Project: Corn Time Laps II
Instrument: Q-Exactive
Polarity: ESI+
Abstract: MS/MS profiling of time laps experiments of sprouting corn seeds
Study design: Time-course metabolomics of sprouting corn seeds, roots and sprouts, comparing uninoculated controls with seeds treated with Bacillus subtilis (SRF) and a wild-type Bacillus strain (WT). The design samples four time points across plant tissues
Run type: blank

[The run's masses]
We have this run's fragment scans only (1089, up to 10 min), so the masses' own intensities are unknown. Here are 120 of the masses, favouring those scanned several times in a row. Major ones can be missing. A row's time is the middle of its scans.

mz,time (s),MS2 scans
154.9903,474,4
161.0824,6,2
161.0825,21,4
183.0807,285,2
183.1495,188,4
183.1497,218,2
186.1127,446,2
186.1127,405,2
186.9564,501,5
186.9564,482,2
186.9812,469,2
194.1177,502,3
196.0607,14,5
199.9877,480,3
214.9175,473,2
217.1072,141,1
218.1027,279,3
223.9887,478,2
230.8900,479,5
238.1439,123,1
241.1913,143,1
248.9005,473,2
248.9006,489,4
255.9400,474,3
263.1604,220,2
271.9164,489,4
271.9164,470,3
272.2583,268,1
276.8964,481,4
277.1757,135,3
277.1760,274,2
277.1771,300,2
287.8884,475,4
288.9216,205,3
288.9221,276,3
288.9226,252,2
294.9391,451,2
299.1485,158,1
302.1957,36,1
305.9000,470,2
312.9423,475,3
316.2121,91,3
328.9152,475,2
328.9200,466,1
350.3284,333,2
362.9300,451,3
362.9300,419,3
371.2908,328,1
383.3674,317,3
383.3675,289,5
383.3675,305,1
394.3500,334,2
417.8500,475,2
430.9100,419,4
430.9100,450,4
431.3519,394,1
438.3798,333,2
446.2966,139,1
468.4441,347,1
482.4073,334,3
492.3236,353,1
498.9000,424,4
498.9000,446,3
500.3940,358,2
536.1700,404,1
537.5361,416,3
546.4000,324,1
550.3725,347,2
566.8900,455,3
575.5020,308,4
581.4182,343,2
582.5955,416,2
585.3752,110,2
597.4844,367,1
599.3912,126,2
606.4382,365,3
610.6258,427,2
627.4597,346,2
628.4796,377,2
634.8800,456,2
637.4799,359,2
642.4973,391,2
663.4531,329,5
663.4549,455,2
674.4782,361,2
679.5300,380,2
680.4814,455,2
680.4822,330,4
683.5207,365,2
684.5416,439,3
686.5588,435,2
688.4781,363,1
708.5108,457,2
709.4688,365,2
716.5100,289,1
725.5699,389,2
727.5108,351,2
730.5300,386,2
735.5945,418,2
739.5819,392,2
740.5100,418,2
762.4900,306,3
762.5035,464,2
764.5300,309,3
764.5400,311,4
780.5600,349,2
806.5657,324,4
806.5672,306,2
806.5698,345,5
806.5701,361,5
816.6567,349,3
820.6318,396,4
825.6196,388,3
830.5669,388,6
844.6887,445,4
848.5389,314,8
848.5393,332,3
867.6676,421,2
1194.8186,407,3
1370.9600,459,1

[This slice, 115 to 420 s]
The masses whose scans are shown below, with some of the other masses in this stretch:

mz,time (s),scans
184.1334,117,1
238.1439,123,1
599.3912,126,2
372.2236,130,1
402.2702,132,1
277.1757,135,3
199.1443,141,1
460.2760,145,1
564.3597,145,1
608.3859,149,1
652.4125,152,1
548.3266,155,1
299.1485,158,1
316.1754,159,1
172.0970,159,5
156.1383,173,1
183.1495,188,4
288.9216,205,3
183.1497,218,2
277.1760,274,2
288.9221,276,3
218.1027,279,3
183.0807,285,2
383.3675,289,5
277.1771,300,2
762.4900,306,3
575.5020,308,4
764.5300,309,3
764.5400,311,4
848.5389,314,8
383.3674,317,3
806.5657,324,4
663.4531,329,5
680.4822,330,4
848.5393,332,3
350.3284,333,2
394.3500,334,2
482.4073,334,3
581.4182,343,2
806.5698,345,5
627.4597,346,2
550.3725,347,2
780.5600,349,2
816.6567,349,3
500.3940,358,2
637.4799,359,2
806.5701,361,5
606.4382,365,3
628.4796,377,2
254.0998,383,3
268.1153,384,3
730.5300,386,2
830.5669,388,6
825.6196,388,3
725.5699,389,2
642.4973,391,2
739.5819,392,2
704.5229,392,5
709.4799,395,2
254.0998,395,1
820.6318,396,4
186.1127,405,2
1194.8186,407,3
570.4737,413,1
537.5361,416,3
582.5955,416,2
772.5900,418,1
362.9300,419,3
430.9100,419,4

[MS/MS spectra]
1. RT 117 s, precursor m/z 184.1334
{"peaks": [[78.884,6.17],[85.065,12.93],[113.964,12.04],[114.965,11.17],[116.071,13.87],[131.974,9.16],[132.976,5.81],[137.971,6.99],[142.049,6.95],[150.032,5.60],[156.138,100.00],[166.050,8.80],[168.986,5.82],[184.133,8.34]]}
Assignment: The ion is C10H18NO2+. Another ion of the same compound would help confirm this. Confidence 0.95.

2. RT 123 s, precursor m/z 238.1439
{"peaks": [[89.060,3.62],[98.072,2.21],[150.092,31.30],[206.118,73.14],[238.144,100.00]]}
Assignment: The ion is C13H20NO3+. Confidence 0.99.

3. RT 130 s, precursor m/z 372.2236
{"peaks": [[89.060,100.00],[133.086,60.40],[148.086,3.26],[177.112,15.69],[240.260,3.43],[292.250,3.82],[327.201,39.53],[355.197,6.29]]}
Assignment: Likely formula C15H30O9 ([M+NH4]+, ion C15H34NO9+). Confidence 0.93. Likely class: Carboxylic acids and derivatives.
Ranked candidates for C15H30O9 [M+NH4]+: O=C(O)CCOCCOCCOCCOCCOCCOCCO (0.43); COC(=O)COCCOCCOCCOCCOCCOCCO (0.09); other (0.48)

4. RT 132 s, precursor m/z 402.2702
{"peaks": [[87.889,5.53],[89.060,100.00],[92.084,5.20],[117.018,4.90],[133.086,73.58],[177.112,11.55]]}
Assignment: Likely formula C17H36O9 ([M+NH4]+, ion C17H40NO9+). Confidence 0.98. Likely class: Organooxygen compounds.
Ranked candidates for C17H36O9 [M+NH4]+: COCCOCCOCCOCCOCCOCCOCCOCCO (0.23); OCCOCCOCCOCCCOCCOCCOCCOCCO (in silico) (0.06); OCCOCCOCCCOCCOCCOCCOCCOCCO (in silico) (0.03); other (0.68)

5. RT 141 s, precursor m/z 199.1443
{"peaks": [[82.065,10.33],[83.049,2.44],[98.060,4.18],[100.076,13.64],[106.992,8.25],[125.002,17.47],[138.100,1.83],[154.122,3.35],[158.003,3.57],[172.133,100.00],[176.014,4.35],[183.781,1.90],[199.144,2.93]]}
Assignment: The ion is C10H19N2O2+. Confidence 0.96.

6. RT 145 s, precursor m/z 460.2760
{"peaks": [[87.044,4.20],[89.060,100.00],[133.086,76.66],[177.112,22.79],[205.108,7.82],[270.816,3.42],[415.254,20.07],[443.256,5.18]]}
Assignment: Likely formula C19H38O11 ([M+NH4]+, ion C19H42NO11+). Confidence 0.94. Likely class: Carboxylic acids and derivatives.
Ranked candidates for C19H38O11 [M+NH4]+: O=COCCOCCOCCOCCOCCOCCOCCOCCOCCO (in silico) (0.18); O=C(O)CCOCCOCCOCCOCCOCCOCCOCCOCCO (0.12); other (0.70)

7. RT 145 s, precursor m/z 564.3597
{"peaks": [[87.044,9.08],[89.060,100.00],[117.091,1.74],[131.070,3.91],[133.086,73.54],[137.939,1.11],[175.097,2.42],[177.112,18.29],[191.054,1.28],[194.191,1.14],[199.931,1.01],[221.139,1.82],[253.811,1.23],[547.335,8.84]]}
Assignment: [M+NH4]+, C24H50O13, O(CCOCCOCCO)CCOCCOCCOCCOCCOCCOCCOCCOCCO, dodecaethylene glycol [level 2]. (Organic oxygen compounds / Organooxygen compounds)

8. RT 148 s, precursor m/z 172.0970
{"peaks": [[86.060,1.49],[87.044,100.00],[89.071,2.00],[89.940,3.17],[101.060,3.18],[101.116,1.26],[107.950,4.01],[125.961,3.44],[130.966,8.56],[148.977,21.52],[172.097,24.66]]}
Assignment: The ion is C8H14NO3+. May be an in-source fragment. Confidence 0.97.

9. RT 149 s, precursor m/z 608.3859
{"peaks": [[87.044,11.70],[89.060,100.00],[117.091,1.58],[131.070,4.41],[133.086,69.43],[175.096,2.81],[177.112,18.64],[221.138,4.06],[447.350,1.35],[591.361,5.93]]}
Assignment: [M+NH4]+ of C26H54O14. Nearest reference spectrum HO-PEG13-OH, OCCOCCOCCOCCOCCOCCOCCOCCOCCOCCOCCOCCOCCO; the fit is partial, so an isomer is as likely.

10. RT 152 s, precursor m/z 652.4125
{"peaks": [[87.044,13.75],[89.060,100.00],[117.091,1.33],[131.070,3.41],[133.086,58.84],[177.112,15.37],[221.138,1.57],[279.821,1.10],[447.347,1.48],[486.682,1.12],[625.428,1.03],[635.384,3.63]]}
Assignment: C28H58O15, [M+NH4]+: HO-PEG14-OH or an isomer (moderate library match). OCCOCCOCCOCCOCCOCCOCCOCCOCCOCCOCCOCCOCCOCCO

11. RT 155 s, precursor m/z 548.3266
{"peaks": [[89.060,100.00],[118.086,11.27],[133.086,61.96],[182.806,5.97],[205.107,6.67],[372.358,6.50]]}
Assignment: Likely formula C23H46O13 ([M+NH4]+, ion C23H50NO13+). Confidence 0.94. Likely class: Carboxylic acids and derivatives.
Ranked candidates for C23H46O13 [M+NH4]+: O=C(O)CCOCCOCCOCCOCCOCCOCCOCCOCCOCCOCCO (0.20); COC(=O)COCCOCCOCCOCCOCCOCCOCCOCCOCCOCCO (0.12); O=COCCOCCOCCOCCOCCOCCOCCOCCOCCOCCOCCO (in silico) (0.11); other (0.57)

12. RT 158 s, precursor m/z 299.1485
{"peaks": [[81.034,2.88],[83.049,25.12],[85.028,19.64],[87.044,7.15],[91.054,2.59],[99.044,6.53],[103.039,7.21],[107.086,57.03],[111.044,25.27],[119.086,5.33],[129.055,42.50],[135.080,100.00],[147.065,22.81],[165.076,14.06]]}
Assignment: Likely formula C15H22O6 ([M+H]+, ion C15H23O6+). Confidence 0.98.
Ranked candidates for C15H22O6 [M+H]+: Cc1ccc(C2OCC(O)C(C(O)C(O)CO)O2)cc1C (0.17); Cc1ccc(C2OC(CO)C(O)C(C(O)CO)O2)cc1C (0.08); Cc1ccc(C2OCC(O)C(C(O)C(O)CO)O2)c(C)c1 (0.06); other (0.69)

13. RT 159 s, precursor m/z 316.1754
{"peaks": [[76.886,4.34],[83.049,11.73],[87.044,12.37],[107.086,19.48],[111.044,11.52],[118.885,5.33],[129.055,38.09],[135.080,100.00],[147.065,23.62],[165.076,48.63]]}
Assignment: Comes out with scan 12, and the two masses fit one molecule, C15H22O6, as [M+H]+ there and [M+NH4]+ here. So this ion is probably C15H26NO6+.

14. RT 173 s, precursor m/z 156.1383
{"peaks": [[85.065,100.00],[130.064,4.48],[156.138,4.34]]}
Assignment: The ion is C9H18NO+. Confidence 0.99.

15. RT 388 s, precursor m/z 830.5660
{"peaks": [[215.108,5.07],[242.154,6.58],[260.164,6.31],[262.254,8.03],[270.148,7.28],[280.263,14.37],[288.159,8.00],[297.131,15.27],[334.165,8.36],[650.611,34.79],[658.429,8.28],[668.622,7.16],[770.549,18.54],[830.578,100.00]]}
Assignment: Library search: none. No formula scored well.

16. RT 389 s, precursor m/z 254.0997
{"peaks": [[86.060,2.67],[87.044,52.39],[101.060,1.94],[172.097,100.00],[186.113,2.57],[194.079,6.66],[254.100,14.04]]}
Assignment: Tentatively 2-[acetyl(2-acetyloxyethyl)amino]ethyl acetate, CC(=O)OCCN(CCOC(C)=O)C(C)=O (C10H17NO5, [M+Na]+). Confidence 0.65. Likely class: Carboxylic acids and derivatives.
Ranked candidates for C10H17NO5 [M+Na]+: 2-[acetyl(2-acetyloxyethyl)amino]ethyl acetate, CC(=O)OCCN(CCOC(C)=O)C(C)=O (0.65); other (0.35)

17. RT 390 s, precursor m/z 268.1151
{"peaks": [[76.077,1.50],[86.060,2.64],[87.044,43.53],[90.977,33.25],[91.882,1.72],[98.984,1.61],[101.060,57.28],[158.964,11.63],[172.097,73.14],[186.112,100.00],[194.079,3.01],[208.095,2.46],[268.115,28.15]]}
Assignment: Likely formula C11H19NO5 ([M+Na]+, ion C11H19NNaO5+). Another ion of the same compound would help confirm this. Confidence 0.72.

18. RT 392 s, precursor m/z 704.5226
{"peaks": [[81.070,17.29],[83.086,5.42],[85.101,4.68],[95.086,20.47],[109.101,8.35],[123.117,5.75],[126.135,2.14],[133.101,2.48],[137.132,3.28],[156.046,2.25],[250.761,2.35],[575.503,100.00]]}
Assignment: Tentatively CCCCCC=CCC=CCCCCCCCC(=O)OC(COC(=O)CCCCCCCCCCCCCCC)COP(=O)(O)OC or a related isomer (C38H71O8P, [M+NH4]+). Confidence 0.54. Likely class: Glycerophospholipids.

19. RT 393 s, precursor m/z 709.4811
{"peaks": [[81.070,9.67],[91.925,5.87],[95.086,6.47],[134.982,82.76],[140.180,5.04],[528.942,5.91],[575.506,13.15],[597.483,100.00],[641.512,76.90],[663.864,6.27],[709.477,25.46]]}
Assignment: Tentatively CCCCCC=CCC=CCCCCCCCC(=O)OC(COC(=O)CCCCCCCCCCCCCCC)COP(=O)(O)OC or a related isomer (C38H71O8P, [M+Na]+). A better scan would help confirm this. Confidence 0.60.
Ranked candidates for C38H71O8P [M+Na]+: CCCCCC=CCC=CCCCCCCCC(=O)OC(COC(=O)CCCCCCCCCCCCCCC)COP(=O)(O)OC (0.18); CCCC=CCC=CCCCCCCCC(=O)OC(COC(=O)CCCCCCCCCCCCCCCCC)COP(=O)(O)OC (0.08); CCCCCCC=CCC=CCCCCCCCC(=O)OC(COC(=O)CCCCCCCCCCCCCC)COP(=O)(O)OC (0.04); CCCCCC=CCC=CCCCCCCCCCC(=O)OC(COC(=O)CCCCCCCCCCCCC)COP(=O)(O)OC (0.04); CCCCCCC=CCC=CCCCCCCCCCC(=O)OC(COC(=O)CCCCCCCCCCCC)COP(=O)(O)OC (0.03); other (0.63)

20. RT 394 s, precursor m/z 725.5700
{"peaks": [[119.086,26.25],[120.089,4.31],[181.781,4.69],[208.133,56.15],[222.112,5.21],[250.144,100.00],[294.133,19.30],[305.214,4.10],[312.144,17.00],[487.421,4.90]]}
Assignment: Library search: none. Tentative formulas, best first: C41H77N2O8+ 0.10. Small ions: 119.086 C9H11+.

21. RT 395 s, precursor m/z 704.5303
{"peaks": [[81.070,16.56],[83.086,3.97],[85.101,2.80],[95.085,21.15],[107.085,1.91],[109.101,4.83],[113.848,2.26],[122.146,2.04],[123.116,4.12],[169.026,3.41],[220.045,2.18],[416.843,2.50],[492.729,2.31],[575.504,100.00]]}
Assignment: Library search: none. Tentative formulas, best first: C38H74NO10+ 0.75. Small ions: 95.085 C7H11+, 81.070 C6H9+.

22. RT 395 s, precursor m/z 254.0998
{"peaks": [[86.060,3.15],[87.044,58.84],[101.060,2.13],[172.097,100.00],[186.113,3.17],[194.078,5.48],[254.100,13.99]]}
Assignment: Tentatively 2-[acetyl(2-acetyloxyethyl)amino]ethyl acetate, CC(=O)OCCN(CCOC(C)=O)C(C)=O (C10H17NO5, [M+Na]+). Confidence 0.65. Likely class: Carboxylic acids and derivatives.
Ranked candidates for C10H17NO5 [M+Na]+: 2-[acetyl(2-acetyloxyethyl)amino]ethyl acetate, CC(=O)OCCN(CCOC(C)=O)C(C)=O (0.65); other (0.35)

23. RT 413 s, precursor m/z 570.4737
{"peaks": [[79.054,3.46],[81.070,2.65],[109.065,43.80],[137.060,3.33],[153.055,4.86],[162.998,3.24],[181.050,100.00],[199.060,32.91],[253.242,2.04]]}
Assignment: Likely formula C33H60O6 ([M+NH4]+, ion C33H64NO6+). Confidence 0.92.
Ranked candidates for C33H60O6 [M+NH4]+: tris(2-ethylhexyl) cyclohexane-1,2,4-tricarboxylate, CCCCC(CC)COC(=O)C1CCC(C(=O)OCC(CC)CCCC)C(C(=O)OCC(CC)CCCC)C1 (0.19); tris(2-ethylhexyl) cyclohexane-1,2,3-tricarboxylate, CCCCC(CC)COC(=O)C1CCCC(C(=O)OCC(CC)CCCC)C1C(=O)OCC(CC)CCCC (0.05); tris(2-ethylhexyl) cyclohexane-1,3,5-tricarboxylate, CCCCC(CC)COC(=O)C1CC(C(=O)OCC(CC)CCCC)CC(C(=O)OCC(CC)CCCC)C1 (0.05); tris(6-methylheptyl) cyclohexane-1,2,4-tricarboxylate, CC(C)CCCCCOC(=O)C1CCC(C(=O)OCCCCCC(C)C)C(C(=O)OCCCCCC(C)C)C1 (0.04); trioctyl cyclohexane-1,2,4-tricarboxylate, CCCCCCCCOC(=O)C1CCC(C(=O)OCCCCCCCC)C(C(=O)OCCCCCCCC)C1 (0.04); other (0.63)

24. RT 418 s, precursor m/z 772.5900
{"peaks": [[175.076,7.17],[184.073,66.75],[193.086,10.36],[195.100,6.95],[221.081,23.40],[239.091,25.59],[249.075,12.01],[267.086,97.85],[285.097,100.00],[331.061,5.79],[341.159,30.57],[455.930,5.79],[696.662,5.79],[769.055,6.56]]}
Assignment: Level 4: C43H83NO8P+.

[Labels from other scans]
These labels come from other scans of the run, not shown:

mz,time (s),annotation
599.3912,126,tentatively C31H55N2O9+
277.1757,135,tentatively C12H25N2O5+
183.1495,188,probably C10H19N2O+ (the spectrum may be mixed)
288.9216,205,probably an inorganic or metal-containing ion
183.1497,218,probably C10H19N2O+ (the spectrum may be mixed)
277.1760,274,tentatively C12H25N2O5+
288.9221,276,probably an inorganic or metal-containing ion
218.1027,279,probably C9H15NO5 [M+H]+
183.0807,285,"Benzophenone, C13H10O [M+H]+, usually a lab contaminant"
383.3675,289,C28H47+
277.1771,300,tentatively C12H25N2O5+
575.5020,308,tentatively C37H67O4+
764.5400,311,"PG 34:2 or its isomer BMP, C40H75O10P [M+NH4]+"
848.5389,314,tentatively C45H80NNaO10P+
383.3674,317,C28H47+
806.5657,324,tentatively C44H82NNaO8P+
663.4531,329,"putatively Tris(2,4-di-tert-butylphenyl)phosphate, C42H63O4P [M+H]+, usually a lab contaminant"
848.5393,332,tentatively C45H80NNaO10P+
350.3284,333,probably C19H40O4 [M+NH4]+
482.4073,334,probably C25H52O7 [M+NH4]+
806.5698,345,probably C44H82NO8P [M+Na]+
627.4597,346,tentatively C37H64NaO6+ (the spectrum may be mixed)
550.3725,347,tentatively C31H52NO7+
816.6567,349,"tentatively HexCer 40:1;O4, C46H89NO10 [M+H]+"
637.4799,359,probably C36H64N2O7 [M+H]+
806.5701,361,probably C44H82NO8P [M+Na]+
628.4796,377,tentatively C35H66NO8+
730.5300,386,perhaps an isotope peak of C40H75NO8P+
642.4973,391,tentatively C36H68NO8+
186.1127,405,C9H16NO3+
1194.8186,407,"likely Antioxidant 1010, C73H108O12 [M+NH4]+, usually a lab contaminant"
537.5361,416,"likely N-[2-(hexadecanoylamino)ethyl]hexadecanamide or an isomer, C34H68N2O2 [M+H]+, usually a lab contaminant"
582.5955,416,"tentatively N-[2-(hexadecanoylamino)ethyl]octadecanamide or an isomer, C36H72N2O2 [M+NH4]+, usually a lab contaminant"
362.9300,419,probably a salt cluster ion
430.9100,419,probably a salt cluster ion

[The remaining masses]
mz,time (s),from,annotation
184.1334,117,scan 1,probably C10H18NO2+
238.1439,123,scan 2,C13H20NO3+
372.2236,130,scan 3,probably C15H30O9 [M+NH4]+
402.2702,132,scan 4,probably C17H36O9 [M+NH4]+
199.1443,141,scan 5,C10H19N2O2+
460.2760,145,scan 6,probably C19H38O11 [M+NH4]+
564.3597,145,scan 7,"putatively dodecaethylene glycol, C24H50O13 [M+NH4]+, usually a lab contaminant"
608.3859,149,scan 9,"tentatively HO-PEG13-OH or an isomer, C26H54O14 [M+NH4]+, usually a lab contaminant"
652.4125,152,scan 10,"tentatively HO-PEG14-OH or an isomer, C28H58O15 [M+NH4]+, usually a lab contaminant"
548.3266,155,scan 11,probably C23H46O13 [M+NH4]+
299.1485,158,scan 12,probably C15H22O6 [M+H]+
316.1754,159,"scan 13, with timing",probably [M+NH4]+ of the molecule that gives 299.1485 (C15H22O6)
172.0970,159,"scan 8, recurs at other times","probably C8H14NO3+ (perhaps background, or a peak's tail)"
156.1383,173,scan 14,C9H18NO+
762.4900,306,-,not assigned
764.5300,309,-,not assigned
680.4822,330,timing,"probably [M+NH4]+ of the molecule that gives 663.4531 (putatively Tris(2,4-di-tert-butylphenyl)phosphate), usually a lab contaminant"
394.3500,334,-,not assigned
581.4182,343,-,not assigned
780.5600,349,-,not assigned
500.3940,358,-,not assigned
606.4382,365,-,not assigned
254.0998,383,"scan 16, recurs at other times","tentatively 2-[acetyl(2-acetyloxyethyl)amino]ethyl acetate, C10H17NO5 [M+Na]+, usually a lab contaminant (perhaps background, or a peak's tail)"
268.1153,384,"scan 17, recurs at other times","probably C11H19NO5 [M+Na]+ (perhaps background, or a peak's tail)"
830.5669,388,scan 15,not assigned
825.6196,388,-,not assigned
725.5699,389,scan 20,not assigned
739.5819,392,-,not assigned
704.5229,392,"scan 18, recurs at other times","tentatively CCCCCC=CCC=CCCCCCCCC(=O)OC(COC(=O)CCCCCCCCCCCCCCC)COP(=O)(O)OC or an isomer, C38H71O8P [M+NH4]+ (perhaps background, or a peak's tail)"
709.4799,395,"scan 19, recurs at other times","tentatively CCCCCC=CCC=CCCCCCCCC(=O)OC(COC(=O)CCCCCCCCCCCCCCC)COP(=O)(O)OC or an isomer, C38H71O8P [M+Na]+ (perhaps background, or a peak's tail)"
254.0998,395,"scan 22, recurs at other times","tentatively 2-[acetyl(2-acetyloxyethyl)amino]ethyl acetate, C10H17NO5 [M+Na]+, usually a lab contaminant (perhaps background, or a peak's tail)"
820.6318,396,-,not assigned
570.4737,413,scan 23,probably C33H60O6 [M+NH4]+
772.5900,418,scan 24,C43H83NO8P+

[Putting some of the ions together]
- At 158 s, 2 masses probably come from one molecule, C15H22O6: 299.1485 [M+H]+ and 316.1754 [M+NH4]+.
- At 329 s, 2 masses probably come from one molecule, putatively Tris(2,4-di-tert-butylphenyl)phosphate (C42H63O4P), usually a lab contaminant: 663.4531 [M+H]+ and 680.4822 [M+NH4]+.